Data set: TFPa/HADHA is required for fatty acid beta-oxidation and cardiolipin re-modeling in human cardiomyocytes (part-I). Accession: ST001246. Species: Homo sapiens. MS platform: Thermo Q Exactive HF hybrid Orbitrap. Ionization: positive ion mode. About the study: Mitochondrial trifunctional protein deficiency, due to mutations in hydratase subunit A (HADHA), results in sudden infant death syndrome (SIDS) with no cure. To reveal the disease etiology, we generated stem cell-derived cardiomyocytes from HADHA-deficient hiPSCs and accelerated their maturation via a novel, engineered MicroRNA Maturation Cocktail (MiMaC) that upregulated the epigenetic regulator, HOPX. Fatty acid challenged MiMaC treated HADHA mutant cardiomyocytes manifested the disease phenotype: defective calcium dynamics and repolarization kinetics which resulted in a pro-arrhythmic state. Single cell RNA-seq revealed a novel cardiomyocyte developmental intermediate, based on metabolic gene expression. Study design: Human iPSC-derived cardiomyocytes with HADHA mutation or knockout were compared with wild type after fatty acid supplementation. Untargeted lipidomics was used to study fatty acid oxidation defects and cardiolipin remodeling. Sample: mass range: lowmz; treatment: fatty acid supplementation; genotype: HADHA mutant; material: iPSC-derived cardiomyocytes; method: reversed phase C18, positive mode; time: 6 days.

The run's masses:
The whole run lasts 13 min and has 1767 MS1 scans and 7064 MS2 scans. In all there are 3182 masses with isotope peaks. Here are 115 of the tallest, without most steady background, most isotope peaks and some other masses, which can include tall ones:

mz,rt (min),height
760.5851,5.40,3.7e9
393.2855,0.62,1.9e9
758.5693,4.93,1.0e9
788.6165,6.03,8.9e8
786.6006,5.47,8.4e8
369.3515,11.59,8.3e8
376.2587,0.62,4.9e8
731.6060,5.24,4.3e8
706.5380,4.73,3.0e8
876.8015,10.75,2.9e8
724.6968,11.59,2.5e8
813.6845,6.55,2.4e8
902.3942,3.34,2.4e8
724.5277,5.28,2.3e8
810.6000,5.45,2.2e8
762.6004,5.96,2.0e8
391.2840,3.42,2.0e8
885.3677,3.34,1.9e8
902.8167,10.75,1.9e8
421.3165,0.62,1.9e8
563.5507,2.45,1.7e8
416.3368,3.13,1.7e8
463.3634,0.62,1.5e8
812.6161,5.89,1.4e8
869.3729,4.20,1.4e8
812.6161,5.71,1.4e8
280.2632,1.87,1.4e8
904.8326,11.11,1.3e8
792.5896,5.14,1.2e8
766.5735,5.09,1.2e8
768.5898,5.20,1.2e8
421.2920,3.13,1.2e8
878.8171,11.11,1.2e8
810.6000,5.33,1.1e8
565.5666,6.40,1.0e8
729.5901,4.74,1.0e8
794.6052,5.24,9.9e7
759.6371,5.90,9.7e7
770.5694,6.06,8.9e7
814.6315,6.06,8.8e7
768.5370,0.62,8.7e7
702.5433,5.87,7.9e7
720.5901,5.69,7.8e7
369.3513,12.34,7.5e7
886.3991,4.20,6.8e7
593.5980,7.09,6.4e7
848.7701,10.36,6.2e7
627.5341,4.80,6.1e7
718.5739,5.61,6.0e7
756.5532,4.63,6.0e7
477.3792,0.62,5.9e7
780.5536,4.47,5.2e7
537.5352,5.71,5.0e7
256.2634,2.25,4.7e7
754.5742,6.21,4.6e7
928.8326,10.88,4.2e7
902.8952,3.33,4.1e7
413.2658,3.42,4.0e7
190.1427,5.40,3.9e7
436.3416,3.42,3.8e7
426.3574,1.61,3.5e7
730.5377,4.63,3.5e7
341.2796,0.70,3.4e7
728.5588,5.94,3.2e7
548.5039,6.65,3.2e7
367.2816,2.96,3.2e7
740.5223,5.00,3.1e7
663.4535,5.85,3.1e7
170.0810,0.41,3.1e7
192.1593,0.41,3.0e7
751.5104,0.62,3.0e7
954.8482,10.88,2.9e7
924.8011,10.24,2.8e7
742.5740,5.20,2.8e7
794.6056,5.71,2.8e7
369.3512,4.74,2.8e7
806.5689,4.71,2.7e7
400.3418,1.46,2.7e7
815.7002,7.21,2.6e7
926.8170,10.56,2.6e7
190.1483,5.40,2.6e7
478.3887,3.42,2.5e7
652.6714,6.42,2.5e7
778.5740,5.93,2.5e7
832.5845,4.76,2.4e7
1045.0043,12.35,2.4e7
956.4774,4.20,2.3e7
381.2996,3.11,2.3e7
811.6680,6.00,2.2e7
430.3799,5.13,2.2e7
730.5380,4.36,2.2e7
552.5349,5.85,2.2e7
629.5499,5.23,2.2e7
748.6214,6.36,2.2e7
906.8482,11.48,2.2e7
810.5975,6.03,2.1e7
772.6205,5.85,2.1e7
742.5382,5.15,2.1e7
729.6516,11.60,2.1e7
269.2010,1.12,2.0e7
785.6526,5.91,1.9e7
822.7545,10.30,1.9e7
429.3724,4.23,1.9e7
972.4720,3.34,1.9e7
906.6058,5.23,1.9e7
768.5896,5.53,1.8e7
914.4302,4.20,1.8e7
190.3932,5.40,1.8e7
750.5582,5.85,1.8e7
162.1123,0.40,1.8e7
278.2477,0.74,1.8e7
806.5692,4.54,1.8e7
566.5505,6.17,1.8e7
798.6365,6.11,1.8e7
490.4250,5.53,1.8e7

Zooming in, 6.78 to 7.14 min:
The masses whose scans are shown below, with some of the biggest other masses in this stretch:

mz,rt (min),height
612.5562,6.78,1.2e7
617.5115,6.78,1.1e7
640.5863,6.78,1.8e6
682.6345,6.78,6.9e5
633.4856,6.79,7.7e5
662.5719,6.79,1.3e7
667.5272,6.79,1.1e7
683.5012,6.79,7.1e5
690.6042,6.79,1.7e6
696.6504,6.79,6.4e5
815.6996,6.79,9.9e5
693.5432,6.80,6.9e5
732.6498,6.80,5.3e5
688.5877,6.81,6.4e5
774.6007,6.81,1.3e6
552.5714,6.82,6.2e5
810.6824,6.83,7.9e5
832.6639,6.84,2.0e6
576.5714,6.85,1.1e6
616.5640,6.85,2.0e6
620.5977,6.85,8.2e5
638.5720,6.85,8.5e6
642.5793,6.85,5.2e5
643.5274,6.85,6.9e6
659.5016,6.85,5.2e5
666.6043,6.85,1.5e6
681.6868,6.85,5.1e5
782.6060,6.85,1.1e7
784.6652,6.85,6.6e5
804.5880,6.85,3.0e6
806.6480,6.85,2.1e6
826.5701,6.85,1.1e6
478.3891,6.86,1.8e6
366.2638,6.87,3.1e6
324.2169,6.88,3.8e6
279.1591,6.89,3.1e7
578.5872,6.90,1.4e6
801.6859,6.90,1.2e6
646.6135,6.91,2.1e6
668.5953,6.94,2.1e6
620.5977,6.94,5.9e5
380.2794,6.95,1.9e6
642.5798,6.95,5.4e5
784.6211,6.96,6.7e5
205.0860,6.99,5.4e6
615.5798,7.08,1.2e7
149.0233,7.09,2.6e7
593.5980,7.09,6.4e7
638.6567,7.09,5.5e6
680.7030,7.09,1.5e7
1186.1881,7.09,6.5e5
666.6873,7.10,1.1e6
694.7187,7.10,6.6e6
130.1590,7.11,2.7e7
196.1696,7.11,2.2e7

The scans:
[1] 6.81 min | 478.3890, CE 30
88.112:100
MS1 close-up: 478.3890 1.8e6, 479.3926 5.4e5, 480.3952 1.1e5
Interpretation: Ion formula probably C29H52NO4+.
Fragment ions: 88.112 C5H14N+

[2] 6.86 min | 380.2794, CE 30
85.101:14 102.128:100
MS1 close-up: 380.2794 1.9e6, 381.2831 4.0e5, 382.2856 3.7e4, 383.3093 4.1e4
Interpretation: Ion formula probably C22H38NO4+.
Fragment ions: 102.128 C6H16N+; 85.101 C6H13+

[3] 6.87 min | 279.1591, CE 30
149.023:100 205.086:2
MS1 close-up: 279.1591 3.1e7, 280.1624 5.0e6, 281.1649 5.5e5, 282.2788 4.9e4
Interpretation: Tentatively Dibutyl phthalate, CCCCOC(=O)c1ccccc1C(=O)OCCCC or a related isomer (C16H22O4, [M+H]+). Likely class: Benzene and substituted derivatives.
Candidates for C16H22O4 [M+H]+, with the chance of each: Dibutyl phthalate, CCCCOC(=O)c1ccccc1C(=O)OCCCC, p=44%; Diisobutyl phthalate, CC(C)COC(=O)c1ccccc1C(=O)OCC(C)C, p=6%; Octyl hydrogen phthalate, CCCCCCCCOC(=O)c1ccccc1C(=O)O, p=5%; MEHP, CCCCC(CC)COC(=O)c1ccccc1C(=O)O, p=3%; something else, p=42%
Fragment ions: 149.023 C8H5O3+

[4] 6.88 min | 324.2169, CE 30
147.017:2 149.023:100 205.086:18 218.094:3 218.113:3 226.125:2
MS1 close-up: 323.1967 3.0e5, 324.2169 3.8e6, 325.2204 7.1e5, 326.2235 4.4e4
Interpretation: Tentatively 2-O-(3-methylbutyl) 1-O-pentyl benzene-1,2-dicarboxylate, CCCCCOC(=O)c1ccccc1C(=O)OCCC(C)C or a related isomer (C18H26O4, [M+NH4]+). Likely class: Benzene and substituted derivatives.
Fragment ions: 149.023 C8H5O3+

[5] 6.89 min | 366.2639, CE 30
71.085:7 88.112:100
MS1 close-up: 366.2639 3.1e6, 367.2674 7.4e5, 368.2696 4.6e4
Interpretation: Ion formula probably C21H36NO4+.
Fragment ions: 88.112 C5H14N+; 71.085 C5H11+

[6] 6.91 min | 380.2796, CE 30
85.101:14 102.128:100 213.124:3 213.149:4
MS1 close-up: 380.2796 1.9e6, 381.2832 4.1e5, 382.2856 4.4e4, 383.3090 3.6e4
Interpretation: Ion formula C22H38NO4+; adduct and structure open.
Fragment ions: 102.128 C6H16N+; 85.101 C6H13+

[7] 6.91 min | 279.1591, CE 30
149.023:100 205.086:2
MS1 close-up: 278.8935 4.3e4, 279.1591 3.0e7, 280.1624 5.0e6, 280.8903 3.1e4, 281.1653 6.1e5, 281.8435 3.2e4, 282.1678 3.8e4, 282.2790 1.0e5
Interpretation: Tentatively Dibutyl phthalate, CCCCOC(=O)c1ccccc1C(=O)OCCCC or a related isomer (C16H22O4, [M+H]+). Likely class: Benzene and substituted derivatives.
Candidates for C16H22O4 [M+H]+, with the chance of each: Dibutyl phthalate, CCCCOC(=O)c1ccccc1C(=O)OCCCC, p=44%; Diisobutyl phthalate, CC(C)COC(=O)c1ccccc1C(=O)OCC(C)C, p=6%; Octyl hydrogen phthalate, CCCCCCCCOC(=O)c1ccccc1C(=O)O, p=4%; MEHP, CCCCC(CC)COC(=O)c1ccccc1C(=O)O, p=4%; something else, p=42%
Fragment ions: 149.023 C8H5O3+

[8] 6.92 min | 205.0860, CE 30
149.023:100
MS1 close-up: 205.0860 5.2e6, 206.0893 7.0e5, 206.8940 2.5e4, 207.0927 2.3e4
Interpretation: Ion formula C12H13O3+; adduct and structure open.
Fragment ions: 149.023 C8H5O3+ loss of C4H8

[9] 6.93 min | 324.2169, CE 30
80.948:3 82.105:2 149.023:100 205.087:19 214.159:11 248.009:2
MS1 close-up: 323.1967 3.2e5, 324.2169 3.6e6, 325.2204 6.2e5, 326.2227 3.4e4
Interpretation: C18H30NO4+; most likely C18H26O4 as [M+NH4]+. No structure assigned. Likely class: Benzene and substituted derivatives.
Candidates for C18H26O4 [M+NH4]+, with the chance of each: 1-O-butyl 2-O-hexyl benzene-1,2-dicarboxylate, CCCCCCOC(=O)c1ccccc1C(=O)OCCCC, p=12%; something else, p=88%
Fragment ions: 214.159 C15H20N+; 149.023 C8H5O3+

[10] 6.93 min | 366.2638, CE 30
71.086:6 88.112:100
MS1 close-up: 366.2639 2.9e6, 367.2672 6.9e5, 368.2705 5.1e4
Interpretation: Ion formula probably C21H36NO4+.
Fragment ions: 88.112 C5H14N+; 71.086 C5H11+

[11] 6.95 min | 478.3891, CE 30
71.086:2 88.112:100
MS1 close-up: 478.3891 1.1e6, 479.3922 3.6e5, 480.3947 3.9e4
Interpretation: Ion formula C29H52NO4+; adduct and structure open. Likely class: Steroids and steroid derivatives.
Fragment ions: 88.112 C5H14N+

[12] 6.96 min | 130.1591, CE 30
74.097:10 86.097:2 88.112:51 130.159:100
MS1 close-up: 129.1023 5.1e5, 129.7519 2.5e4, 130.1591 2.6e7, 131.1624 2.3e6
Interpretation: Ion formula C8H20N+; adduct and structure open. Likely class: Organonitrogen compounds.
Fragment ions: 130.159 C8H20N+ precursor; 88.112 C5H14N+ loss of C3H6; 86.097 C5H12N+ loss of C3H8; 74.097 C4H12N+ loss of C4H8

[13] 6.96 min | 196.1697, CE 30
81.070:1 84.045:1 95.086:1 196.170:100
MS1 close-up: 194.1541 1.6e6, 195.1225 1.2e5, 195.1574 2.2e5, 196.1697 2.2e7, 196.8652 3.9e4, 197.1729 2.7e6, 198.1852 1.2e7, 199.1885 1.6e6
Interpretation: Ion formula C12H22NO+; adduct and structure open.
Fragment ions: 196.170 C12H22NO+ precursor; 95.086 C7H11+; 84.045 C4H6NO+; 81.070 C6H9+

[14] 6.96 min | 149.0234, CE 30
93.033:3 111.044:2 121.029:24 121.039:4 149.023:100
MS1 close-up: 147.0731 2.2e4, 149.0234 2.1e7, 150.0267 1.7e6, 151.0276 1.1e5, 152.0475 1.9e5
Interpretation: Ion formula C8H5O3+; adduct and structure open.
Fragment ions: 149.023 C8H5O3+ precursor; 121.029 C7H5O2+ loss of CO; 93.033 C6H5O+ loss of C2O2

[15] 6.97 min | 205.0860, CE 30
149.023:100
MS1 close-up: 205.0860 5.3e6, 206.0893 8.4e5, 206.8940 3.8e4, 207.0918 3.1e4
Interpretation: Ion formula C12H13O3+; adduct and structure open.
Fragment ions: 149.023 C8H5O3+ loss of C4H8

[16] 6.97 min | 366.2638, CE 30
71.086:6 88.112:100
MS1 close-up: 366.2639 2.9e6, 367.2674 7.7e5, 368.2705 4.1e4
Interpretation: Ion formula probably C21H36NO4+.
Fragment ions: 88.112 C5H14N+; 71.086 C5H11+

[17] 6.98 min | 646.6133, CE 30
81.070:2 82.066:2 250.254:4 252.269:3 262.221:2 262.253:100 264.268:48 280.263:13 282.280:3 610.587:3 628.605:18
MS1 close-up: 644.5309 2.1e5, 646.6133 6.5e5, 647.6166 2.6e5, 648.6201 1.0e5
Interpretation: Level 3: Cer 42:3;O2 | C42H79NO3 | [M+H]+. Sum composition; the individual chains are not resolved.
Fragment ions: 280.263 C18H34NO+; 264.268 C18H34N+; 262.253 C18H32N+

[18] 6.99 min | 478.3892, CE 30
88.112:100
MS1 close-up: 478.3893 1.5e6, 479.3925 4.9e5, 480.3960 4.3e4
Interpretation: Ion formula C29H52NO4+; adduct and structure open. Likely class: Steroids and steroid derivatives.
Fragment ions: 88.112 C5H14N+

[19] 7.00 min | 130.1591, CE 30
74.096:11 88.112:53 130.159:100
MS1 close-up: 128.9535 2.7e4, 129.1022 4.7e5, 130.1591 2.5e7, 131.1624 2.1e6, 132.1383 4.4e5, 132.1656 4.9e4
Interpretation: Ion formula C8H20N+; adduct and structure open. Likely class: Organonitrogen compounds.
Fragment ions: 130.159 C8H20N+ precursor; 88.112 C5H14N+ loss of C3H6; 74.096 C4H12N+ loss of C4H8

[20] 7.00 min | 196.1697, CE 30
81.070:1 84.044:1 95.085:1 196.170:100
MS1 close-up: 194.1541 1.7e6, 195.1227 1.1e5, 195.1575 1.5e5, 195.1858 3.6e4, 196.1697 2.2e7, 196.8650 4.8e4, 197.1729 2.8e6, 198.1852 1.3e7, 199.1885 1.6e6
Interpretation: Ion formula C12H22NO+; adduct and structure open.
Fragment ions: 196.170 C12H22NO+ precursor; 95.085 C7H11+; 84.044 C4H6NO+; 81.070 C6H9+

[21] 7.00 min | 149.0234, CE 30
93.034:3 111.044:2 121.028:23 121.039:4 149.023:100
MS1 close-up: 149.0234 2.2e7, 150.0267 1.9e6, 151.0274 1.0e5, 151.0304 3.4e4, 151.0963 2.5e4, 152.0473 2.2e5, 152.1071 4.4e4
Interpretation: Ion formula C8H5O3+; adduct and structure open.
Fragment ions: 149.023 C8H5O3+ precursor; 121.028 C7H5O2+ loss of CO; 93.034 C6H5O+ loss of C2O2

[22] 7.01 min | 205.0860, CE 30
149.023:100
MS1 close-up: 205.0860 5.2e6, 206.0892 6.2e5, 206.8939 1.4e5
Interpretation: Ion formula C12H13O3+; adduct and structure open.
Fragment ions: 149.023 C8H5O3+ loss of C4H8

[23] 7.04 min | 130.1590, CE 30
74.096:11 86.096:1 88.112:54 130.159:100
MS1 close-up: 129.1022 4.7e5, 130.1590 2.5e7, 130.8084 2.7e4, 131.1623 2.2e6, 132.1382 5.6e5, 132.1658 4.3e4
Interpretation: Ion formula C8H20N+; adduct and structure open. Likely class: Organonitrogen compounds.
Fragment ions: 130.159 C8H20N+ precursor; 88.112 C5H14N+ loss of C3H6; 74.096 C4H12N+ loss of C4H8

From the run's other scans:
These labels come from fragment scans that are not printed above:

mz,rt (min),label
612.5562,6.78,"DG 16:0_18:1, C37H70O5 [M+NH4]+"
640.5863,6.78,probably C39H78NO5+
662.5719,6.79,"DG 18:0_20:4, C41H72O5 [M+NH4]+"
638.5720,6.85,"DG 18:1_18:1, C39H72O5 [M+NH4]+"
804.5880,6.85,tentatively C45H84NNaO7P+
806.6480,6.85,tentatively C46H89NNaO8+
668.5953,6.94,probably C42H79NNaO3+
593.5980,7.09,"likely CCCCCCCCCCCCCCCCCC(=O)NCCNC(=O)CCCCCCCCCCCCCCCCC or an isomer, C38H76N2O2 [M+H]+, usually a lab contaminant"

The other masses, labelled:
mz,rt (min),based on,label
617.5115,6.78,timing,probably [M+Na]+ of the molecule that gives 612.5562 (DG 16:0_18:1)
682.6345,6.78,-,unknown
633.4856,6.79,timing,probably [M+K]+ of the molecule that gives 612.5562 (DG 16:0_18:1)
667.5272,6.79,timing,probably [M+Na]+ of the molecule that gives 662.5719 (DG 18:0_20:4)
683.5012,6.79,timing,probably [M+K]+ of the molecule that gives 662.5719 (DG 18:0_20:4)
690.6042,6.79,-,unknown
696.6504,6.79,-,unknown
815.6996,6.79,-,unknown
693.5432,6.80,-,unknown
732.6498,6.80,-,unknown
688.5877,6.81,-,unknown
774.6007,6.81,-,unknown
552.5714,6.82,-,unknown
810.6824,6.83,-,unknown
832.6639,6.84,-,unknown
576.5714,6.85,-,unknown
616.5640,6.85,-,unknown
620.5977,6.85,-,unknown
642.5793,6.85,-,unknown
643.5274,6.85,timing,probably [M+Na]+ of the molecule that gives 638.5720 (DG 18:1_18:1)
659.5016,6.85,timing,probably [M+K]+ of the molecule that gives 638.5720 (DG 18:1_18:1)
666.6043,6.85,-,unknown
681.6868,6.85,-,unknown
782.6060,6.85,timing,probably [M+H]+ of the molecule that gives 804.5880 (tentatively C45H84NO7P)
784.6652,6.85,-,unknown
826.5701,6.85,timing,probably [M+2Na-H]+ of the molecule that gives 804.5880 (tentatively C45H84NO7P)
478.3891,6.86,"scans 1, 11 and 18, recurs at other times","tentatively C29H52NO4+ (perhaps background, or a peak's tail)"
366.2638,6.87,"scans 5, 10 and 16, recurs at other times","tentatively C21H36NO4+ (perhaps background, or a peak's tail)"
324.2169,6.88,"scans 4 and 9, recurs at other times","tentatively 2-O-(3-methylbutyl) 1-O-pentyl benzene-1,2-dicarboxylate or an isomer, C18H26O4 [M+NH4]+, usually a lab contaminant (perhaps background, or a peak's tail)"
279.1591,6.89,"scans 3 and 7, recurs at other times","tentatively Dibutyl phthalate or an isomer, C16H22O4 [M+H]+, usually a lab contaminant (perhaps background, or a peak's tail)"
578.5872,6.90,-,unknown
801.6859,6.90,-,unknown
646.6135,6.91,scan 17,"Cer 42:3;O2, C42H79NO3 [M+H]+"
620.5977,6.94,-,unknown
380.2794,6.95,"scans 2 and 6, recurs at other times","tentatively C22H38NO4+ (perhaps background, or a peak's tail)"
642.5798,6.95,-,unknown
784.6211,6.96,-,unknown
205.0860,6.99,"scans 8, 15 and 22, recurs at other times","C12H13O3+ (perhaps background, or a peak's tail)"
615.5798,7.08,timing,"probably [M+Na]+ of the molecule that gives 593.5980 (C38H76N2O2), usually a lab contaminant"
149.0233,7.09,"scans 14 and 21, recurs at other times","C8H5O3+ (perhaps background, or a peak's tail)"
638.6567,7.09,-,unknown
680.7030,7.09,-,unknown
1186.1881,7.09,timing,"probably [2M+H]+ of the molecule that gives 593.5980 (C38H76N2O2), usually a lab contaminant"
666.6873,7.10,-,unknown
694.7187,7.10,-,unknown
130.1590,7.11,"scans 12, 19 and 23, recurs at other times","C8H20N+ (perhaps background, or a peak's tail)"
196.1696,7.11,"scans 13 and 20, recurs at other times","C12H22NO+ (perhaps background, or a peak's tail)"

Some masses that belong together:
- At 6.78 min, 3 masses probably come from one molecule, DG 16:0_18:1 (C37H70O5): 612.5562 [M+NH4]+, 617.5115 [M+Na]+ and 633.4856 [M+K]+.
- At 6.79 min, 3 masses probably come from one molecule, DG 18:0_20:4 (C41H72O5): 662.5719 [M+NH4]+, 667.5272 [M+Na]+ and 683.5012 [M+K]+.
- At 6.85 min, 3 masses probably come from one molecule, DG 18:1_18:1 (C39H72O5): 638.5720 [M+NH4]+, 643.5274 [M+Na]+ and 659.5016 [M+K]+.
- At 6.85 min, 3 masses probably come from one molecule, C45H84NO7P: 804.5880 [M+Na]+, 782.6060 [M+H]+ and 826.5701 [M+2Na-H]+.
- At 7.09 min, 3 masses probably come from one molecule, likely CCCCCCCCCCCCCCCCCC(=O)NCCNC(=O)CCCCCCCCCCCCCCCCC or an isomer (C38H76N2O2), usually a lab contaminant: 593.5980 [M+H]+, 615.5798 [M+Na]+ and 1186.1881 [2M+H]+.